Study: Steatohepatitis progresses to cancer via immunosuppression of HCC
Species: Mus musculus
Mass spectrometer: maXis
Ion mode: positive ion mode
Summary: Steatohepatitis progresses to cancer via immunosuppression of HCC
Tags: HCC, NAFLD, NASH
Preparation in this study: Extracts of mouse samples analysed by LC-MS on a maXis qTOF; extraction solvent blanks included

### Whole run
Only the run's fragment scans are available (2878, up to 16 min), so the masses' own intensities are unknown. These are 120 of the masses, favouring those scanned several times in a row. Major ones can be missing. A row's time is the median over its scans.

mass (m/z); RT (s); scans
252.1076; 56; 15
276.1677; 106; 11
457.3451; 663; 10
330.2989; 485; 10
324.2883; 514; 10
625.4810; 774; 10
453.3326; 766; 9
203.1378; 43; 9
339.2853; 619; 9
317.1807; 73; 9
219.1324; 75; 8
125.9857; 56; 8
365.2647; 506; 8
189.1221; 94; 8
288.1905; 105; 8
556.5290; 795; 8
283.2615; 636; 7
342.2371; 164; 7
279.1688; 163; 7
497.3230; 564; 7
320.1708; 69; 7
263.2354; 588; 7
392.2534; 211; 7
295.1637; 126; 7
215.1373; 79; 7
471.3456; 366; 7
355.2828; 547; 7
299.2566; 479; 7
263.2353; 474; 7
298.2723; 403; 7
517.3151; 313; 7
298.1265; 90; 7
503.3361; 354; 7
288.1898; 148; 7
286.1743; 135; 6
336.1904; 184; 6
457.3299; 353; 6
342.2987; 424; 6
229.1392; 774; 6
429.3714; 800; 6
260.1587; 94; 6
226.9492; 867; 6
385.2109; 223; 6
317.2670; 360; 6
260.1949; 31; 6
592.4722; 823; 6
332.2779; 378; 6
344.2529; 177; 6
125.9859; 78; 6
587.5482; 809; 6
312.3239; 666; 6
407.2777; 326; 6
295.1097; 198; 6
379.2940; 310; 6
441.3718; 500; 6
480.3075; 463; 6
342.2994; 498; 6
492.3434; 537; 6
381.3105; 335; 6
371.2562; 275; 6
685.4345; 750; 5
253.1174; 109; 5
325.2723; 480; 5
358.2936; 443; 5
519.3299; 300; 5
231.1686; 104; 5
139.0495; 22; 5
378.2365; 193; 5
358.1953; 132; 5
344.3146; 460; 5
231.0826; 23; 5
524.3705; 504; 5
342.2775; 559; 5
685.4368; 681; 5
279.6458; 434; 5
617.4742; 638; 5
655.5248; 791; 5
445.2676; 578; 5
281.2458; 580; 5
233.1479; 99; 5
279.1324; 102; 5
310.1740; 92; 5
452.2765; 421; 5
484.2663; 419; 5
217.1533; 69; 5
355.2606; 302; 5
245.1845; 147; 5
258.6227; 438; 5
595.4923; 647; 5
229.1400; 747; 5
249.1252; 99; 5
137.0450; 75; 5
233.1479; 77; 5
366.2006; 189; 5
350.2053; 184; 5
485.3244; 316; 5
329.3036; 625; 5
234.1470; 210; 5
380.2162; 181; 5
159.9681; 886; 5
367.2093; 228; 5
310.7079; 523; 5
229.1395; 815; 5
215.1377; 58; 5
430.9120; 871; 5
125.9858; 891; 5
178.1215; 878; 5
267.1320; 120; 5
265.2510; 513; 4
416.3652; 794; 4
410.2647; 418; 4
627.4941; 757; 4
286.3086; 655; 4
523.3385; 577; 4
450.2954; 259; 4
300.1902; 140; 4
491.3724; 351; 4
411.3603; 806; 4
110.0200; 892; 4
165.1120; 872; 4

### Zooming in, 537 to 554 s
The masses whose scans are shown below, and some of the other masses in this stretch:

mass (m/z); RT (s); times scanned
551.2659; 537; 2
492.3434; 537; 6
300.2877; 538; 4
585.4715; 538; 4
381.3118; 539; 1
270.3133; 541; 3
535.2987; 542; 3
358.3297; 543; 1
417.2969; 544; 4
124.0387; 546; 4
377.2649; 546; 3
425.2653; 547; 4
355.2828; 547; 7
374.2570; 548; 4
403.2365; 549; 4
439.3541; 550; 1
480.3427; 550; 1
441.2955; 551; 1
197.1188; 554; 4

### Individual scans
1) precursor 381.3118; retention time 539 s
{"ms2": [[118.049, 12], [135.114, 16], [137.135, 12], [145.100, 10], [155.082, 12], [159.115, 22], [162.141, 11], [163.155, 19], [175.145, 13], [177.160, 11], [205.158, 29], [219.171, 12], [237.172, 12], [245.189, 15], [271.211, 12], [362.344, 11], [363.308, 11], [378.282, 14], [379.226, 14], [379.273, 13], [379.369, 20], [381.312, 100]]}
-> Tentative composition C27H41O+. This scan alone may not settle the call.

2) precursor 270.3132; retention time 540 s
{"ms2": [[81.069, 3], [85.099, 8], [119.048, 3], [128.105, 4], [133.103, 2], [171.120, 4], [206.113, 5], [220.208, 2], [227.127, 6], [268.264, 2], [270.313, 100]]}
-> Tentative composition C18H40N+.

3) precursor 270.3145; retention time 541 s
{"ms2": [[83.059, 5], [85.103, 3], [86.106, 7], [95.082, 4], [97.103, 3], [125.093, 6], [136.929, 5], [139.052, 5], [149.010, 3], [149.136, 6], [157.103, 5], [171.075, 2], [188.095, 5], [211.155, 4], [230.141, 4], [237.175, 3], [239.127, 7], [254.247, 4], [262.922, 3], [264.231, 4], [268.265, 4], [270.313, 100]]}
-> Tentative composition C18H40N+.

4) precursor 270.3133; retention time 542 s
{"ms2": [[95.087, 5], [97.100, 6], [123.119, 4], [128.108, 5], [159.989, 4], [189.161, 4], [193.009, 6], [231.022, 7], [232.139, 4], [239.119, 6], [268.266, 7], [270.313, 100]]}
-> Tentative composition C18H40N+.

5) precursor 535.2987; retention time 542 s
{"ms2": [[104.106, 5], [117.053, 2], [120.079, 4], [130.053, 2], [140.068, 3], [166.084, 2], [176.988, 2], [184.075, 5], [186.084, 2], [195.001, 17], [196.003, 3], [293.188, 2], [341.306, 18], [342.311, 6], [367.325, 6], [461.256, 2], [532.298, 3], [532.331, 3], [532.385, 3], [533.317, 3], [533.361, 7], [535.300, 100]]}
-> Small ions: 117.053 C5H9O3+, 104.106 C5H14NO+. Formula: undetermined. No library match.

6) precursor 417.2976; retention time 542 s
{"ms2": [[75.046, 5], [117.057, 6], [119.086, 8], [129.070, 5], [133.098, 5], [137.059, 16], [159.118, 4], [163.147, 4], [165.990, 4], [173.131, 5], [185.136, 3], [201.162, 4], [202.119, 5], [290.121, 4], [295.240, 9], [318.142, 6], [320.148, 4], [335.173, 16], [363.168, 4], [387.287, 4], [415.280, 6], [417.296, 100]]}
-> Tentative composition C26H41O4+.

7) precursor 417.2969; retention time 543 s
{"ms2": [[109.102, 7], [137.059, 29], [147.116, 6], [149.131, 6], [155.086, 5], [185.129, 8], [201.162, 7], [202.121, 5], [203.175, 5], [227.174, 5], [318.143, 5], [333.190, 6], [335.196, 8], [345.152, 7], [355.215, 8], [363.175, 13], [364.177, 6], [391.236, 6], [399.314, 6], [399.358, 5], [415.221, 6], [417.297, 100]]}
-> Small ions: 149.131 C11H17+, 109.102 C8H13+. Formula: undetermined. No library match.

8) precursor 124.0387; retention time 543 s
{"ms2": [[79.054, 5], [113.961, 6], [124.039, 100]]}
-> Composition C6H6NO2+; not identified further. This scan alone may not settle the call.

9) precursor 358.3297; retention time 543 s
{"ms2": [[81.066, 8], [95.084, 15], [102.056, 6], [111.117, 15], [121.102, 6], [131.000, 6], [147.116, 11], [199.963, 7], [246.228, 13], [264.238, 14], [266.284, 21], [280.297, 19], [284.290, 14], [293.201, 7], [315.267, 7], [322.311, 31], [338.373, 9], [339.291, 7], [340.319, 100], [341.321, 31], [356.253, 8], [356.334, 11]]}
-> A weak lead: Cer 21:0;O2, C21H43NO3, [M+H]+. Estimated probability 0.58.
Assigned peaks:
- 340.319: C21H42NO2+ (H2O lost)
- 322.311: C21H40NO+ (2 H2O lost)
- 280.297: C19H38N+ (C2H6O3 lost)
- 266.284: C18H36N+ (C3H8O3 lost)
- 147.116: C11H15+
- 111.117: C8H15+
- 102.056: C4H8NO2+
- 95.084: C7H11+

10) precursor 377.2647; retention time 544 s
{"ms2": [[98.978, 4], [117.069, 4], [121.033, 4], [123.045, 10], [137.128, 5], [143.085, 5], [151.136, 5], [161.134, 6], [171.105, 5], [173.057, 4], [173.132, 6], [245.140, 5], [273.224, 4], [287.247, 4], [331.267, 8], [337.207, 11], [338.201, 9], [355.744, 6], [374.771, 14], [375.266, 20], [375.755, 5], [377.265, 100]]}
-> Tentative composition C23H37O4+. This scan alone may not settle the call.

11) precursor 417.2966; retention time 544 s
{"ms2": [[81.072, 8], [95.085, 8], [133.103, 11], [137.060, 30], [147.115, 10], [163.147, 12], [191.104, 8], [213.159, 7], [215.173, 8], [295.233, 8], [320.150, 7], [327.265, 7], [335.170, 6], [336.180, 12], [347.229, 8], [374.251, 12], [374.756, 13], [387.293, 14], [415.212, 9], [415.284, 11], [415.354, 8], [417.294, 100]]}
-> Small ions: 95.085 C7H11+. Formula: undetermined. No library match.

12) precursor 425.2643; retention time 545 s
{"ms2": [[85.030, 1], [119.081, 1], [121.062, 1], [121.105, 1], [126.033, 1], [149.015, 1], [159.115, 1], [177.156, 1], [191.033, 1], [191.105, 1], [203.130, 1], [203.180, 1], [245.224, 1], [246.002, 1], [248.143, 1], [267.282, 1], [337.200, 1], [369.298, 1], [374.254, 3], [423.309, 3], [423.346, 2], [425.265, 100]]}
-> Tentative composition C25H38NaO4+. Another ion of the same compound would help confirm this.

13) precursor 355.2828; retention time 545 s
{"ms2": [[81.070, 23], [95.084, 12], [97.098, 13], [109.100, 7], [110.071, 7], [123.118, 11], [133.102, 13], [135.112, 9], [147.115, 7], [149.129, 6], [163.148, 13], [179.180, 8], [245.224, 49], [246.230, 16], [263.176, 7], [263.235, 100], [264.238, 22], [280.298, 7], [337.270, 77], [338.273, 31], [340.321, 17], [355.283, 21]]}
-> Likely the lipid MG 18:2 (C21H38O4, [M+H]+). Estimated probability 0.90.
Assigned peaks:
- 355.283: C21H39O4+ (precursor)
- 337.270: C21H37O3+ (H2O lost)
- 263.235: C18H31O+ (C3H8O3 lost)
- 245.224: C18H29+
- 163.148: C12H19+
- 147.115: C11H15+
- 133.102: C10H13+
- 123.118: C9H15+
- 109.100: C8H13+
- 95.084: C7H11+
- 81.070: C6H9+

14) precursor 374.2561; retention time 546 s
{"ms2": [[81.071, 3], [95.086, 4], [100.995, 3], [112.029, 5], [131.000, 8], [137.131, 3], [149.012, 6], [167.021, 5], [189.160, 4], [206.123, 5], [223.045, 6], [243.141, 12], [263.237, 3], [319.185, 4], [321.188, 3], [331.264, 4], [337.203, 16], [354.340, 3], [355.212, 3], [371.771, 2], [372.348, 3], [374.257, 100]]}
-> Small ions: 95.086 C7H11+. Formula: undetermined. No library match.

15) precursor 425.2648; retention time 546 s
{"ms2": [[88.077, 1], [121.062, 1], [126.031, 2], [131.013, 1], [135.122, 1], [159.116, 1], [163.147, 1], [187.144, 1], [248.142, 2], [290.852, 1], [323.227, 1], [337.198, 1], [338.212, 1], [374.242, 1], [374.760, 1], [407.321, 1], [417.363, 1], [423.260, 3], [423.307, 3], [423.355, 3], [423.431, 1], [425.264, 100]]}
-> Tentative composition C25H38NaO4+. Another ion of the same compound would help confirm this.

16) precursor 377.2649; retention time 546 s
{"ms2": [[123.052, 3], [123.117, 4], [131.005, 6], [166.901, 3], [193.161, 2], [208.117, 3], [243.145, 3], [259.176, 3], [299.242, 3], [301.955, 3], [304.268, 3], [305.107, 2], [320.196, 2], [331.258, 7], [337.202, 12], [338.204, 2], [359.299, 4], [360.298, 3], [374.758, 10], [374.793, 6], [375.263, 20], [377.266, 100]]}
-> Appears at about the same time as scan 13, and together they fit one molecule, C21H38O4, as [M+H]+ there and [M+Na]+ here. Going by this scan only: Tentative composition C23H37O4+. This scan alone may not settle the call.

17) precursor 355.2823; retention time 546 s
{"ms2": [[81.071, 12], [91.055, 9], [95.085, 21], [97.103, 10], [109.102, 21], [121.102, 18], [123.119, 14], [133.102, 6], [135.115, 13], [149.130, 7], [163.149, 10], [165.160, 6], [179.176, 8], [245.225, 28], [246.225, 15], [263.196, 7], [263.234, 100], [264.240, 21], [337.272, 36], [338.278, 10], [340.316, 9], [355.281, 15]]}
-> A weak lead: MG 18:2, C21H38O4, [M+H]+. This scan alone may not settle the call. Estimated probability 0.60.
Assigned peaks:
- 355.281: C21H39O4+ (precursor)
- 337.272: C21H37O3+ (H2O lost)
- 263.234: C18H31O+ (C3H8O3 lost)
- 245.225: C18H29+
- 133.102: C10H13+
- 121.102: C9H13+
- 95.085: C7H11+
- 91.055: C7H7+

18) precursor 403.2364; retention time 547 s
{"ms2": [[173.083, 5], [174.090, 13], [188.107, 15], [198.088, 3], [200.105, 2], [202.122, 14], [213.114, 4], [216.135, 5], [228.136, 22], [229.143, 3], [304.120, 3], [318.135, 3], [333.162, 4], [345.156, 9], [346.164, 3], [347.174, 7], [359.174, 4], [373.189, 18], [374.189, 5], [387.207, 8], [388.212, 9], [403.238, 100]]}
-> The ion at 202.122 would be the monomer if this is a proton-bound dimer. Mass differences fit C4H8 to 347.174. Candidate ion formulas, none certain: C26H31N2O2+, score 0.64. Top candidate: [M+H]+ of C26H30N2O2. Under C26H31N2O2+: assigned ions: 387.207 C25H27N2O2+, 373.189 C24H25N2O2+, 359.174 C23H23N2O2+, 347.174 C22H23N2O2+, 345.156 C22H21N2O2+, 228.136 C15H18NO+, 216.135 C14H18NO+, 202.122 C13H16NO+, 200.105 C13H14NO+, 188.107 C12H14NO+, 174.090 C11H12NO+. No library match.

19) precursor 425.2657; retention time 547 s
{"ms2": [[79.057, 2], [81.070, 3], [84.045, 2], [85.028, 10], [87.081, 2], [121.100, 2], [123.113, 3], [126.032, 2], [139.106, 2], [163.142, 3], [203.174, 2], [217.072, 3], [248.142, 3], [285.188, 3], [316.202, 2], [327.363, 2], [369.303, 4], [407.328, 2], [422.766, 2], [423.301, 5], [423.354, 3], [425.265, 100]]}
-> Tentative composition C25H38NaO4+. Another ion of the same compound would help confirm this.

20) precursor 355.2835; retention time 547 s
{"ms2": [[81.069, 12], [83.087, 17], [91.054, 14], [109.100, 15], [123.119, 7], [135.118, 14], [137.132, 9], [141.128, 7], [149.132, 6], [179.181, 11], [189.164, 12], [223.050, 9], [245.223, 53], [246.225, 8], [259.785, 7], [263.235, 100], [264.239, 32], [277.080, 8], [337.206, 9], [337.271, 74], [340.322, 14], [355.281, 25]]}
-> A weak lead: MG 18:2, C21H38O4, [M+H]+. Estimated probability 0.65.
Assigned peaks:
- 355.281: C21H39O4+ (precursor)
- 337.271: C21H37O3+ (H2O lost)
- 263.235: C18H31O+ (C3H8O3 lost)
- 245.223: C18H29+
- 189.164: C14H21+
- 149.132: C11H17+
- 137.132: C10H17+
- 109.100: C8H13+
- 91.054: C7H7+
- 81.069: C6H9+

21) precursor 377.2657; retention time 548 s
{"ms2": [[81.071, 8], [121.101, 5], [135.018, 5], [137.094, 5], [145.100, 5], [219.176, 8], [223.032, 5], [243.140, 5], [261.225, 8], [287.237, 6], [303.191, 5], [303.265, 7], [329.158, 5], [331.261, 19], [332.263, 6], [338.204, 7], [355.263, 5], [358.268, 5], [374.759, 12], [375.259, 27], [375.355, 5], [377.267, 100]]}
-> Elutes with scan 13, and the two masses fit one molecule, C21H38O4, as [M+H]+ there and [M+Na]+ here. From this scan alone: Tentative composition C23H37O4+. This scan alone may not settle the call.

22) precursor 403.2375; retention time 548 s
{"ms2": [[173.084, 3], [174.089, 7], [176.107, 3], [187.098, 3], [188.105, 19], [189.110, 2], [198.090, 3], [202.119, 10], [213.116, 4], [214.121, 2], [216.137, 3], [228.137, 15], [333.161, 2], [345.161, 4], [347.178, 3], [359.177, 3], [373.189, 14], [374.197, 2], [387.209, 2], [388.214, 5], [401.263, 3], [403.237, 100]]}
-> Formula: undetermined. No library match.

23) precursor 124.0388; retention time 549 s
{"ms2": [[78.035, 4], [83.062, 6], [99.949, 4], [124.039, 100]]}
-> Composition C6H6NO2+; not identified further. This scan alone may not settle the call.

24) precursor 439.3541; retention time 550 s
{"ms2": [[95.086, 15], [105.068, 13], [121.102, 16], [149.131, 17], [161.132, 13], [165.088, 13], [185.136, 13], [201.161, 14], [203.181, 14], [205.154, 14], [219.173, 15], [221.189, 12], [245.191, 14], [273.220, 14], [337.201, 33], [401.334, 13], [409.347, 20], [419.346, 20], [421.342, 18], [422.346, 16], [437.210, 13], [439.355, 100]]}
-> Tentative composition C30H47O2+.

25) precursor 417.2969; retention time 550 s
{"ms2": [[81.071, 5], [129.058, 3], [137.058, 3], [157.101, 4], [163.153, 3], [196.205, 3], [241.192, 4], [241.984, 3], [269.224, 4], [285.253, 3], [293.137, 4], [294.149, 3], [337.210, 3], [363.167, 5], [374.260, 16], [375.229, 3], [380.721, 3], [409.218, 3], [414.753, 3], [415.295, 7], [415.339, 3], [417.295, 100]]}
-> Tentative composition C26H41O4+.

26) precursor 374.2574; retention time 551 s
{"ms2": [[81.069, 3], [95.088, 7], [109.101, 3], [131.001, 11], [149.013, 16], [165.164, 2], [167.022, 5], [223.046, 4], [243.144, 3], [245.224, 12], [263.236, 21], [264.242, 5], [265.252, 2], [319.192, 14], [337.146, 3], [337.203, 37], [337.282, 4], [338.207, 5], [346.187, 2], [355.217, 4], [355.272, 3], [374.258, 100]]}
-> Small ions: 165.164 C12H21+, 109.101 C8H13+. Formula: undetermined. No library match.

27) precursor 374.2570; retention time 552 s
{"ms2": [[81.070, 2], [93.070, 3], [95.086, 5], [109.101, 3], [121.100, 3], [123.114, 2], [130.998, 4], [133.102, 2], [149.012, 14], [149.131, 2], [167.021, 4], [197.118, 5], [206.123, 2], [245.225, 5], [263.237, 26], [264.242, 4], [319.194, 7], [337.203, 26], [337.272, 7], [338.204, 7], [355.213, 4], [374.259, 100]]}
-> Small ions: 149.131 C11H17+, 109.101 C8H13+, 95.086 C7H11+, 93.070 C7H9+, 81.070 C6H9+. Formula: undetermined. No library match.

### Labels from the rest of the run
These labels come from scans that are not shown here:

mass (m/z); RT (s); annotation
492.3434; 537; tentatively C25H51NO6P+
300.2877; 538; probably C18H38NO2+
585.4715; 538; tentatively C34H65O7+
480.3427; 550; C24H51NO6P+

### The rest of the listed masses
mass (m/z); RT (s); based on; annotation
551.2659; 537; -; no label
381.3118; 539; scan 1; tentatively C27H41O+
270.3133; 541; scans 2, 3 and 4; tentatively C18H40N+
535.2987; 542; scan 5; no label
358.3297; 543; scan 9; tentatively Cer 21:0;O2, C21H43NO3 [M+H]+
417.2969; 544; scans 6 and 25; tentatively C26H41O4+
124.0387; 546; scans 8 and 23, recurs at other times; probably C6H6NO2+ (perhaps background, or a peak's tail)
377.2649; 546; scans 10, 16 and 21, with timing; tentatively C23H37O4+, though it may just be [M+Na]+ of the molecule that gives 355.2828 (likely MG 18:2)
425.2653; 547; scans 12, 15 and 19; tentatively C25H38NaO4+
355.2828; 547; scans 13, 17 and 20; likely MG 18:2, C21H38O4 [M+H]+
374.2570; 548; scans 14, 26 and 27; no label
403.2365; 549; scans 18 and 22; no label
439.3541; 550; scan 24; tentatively C30H47O2+
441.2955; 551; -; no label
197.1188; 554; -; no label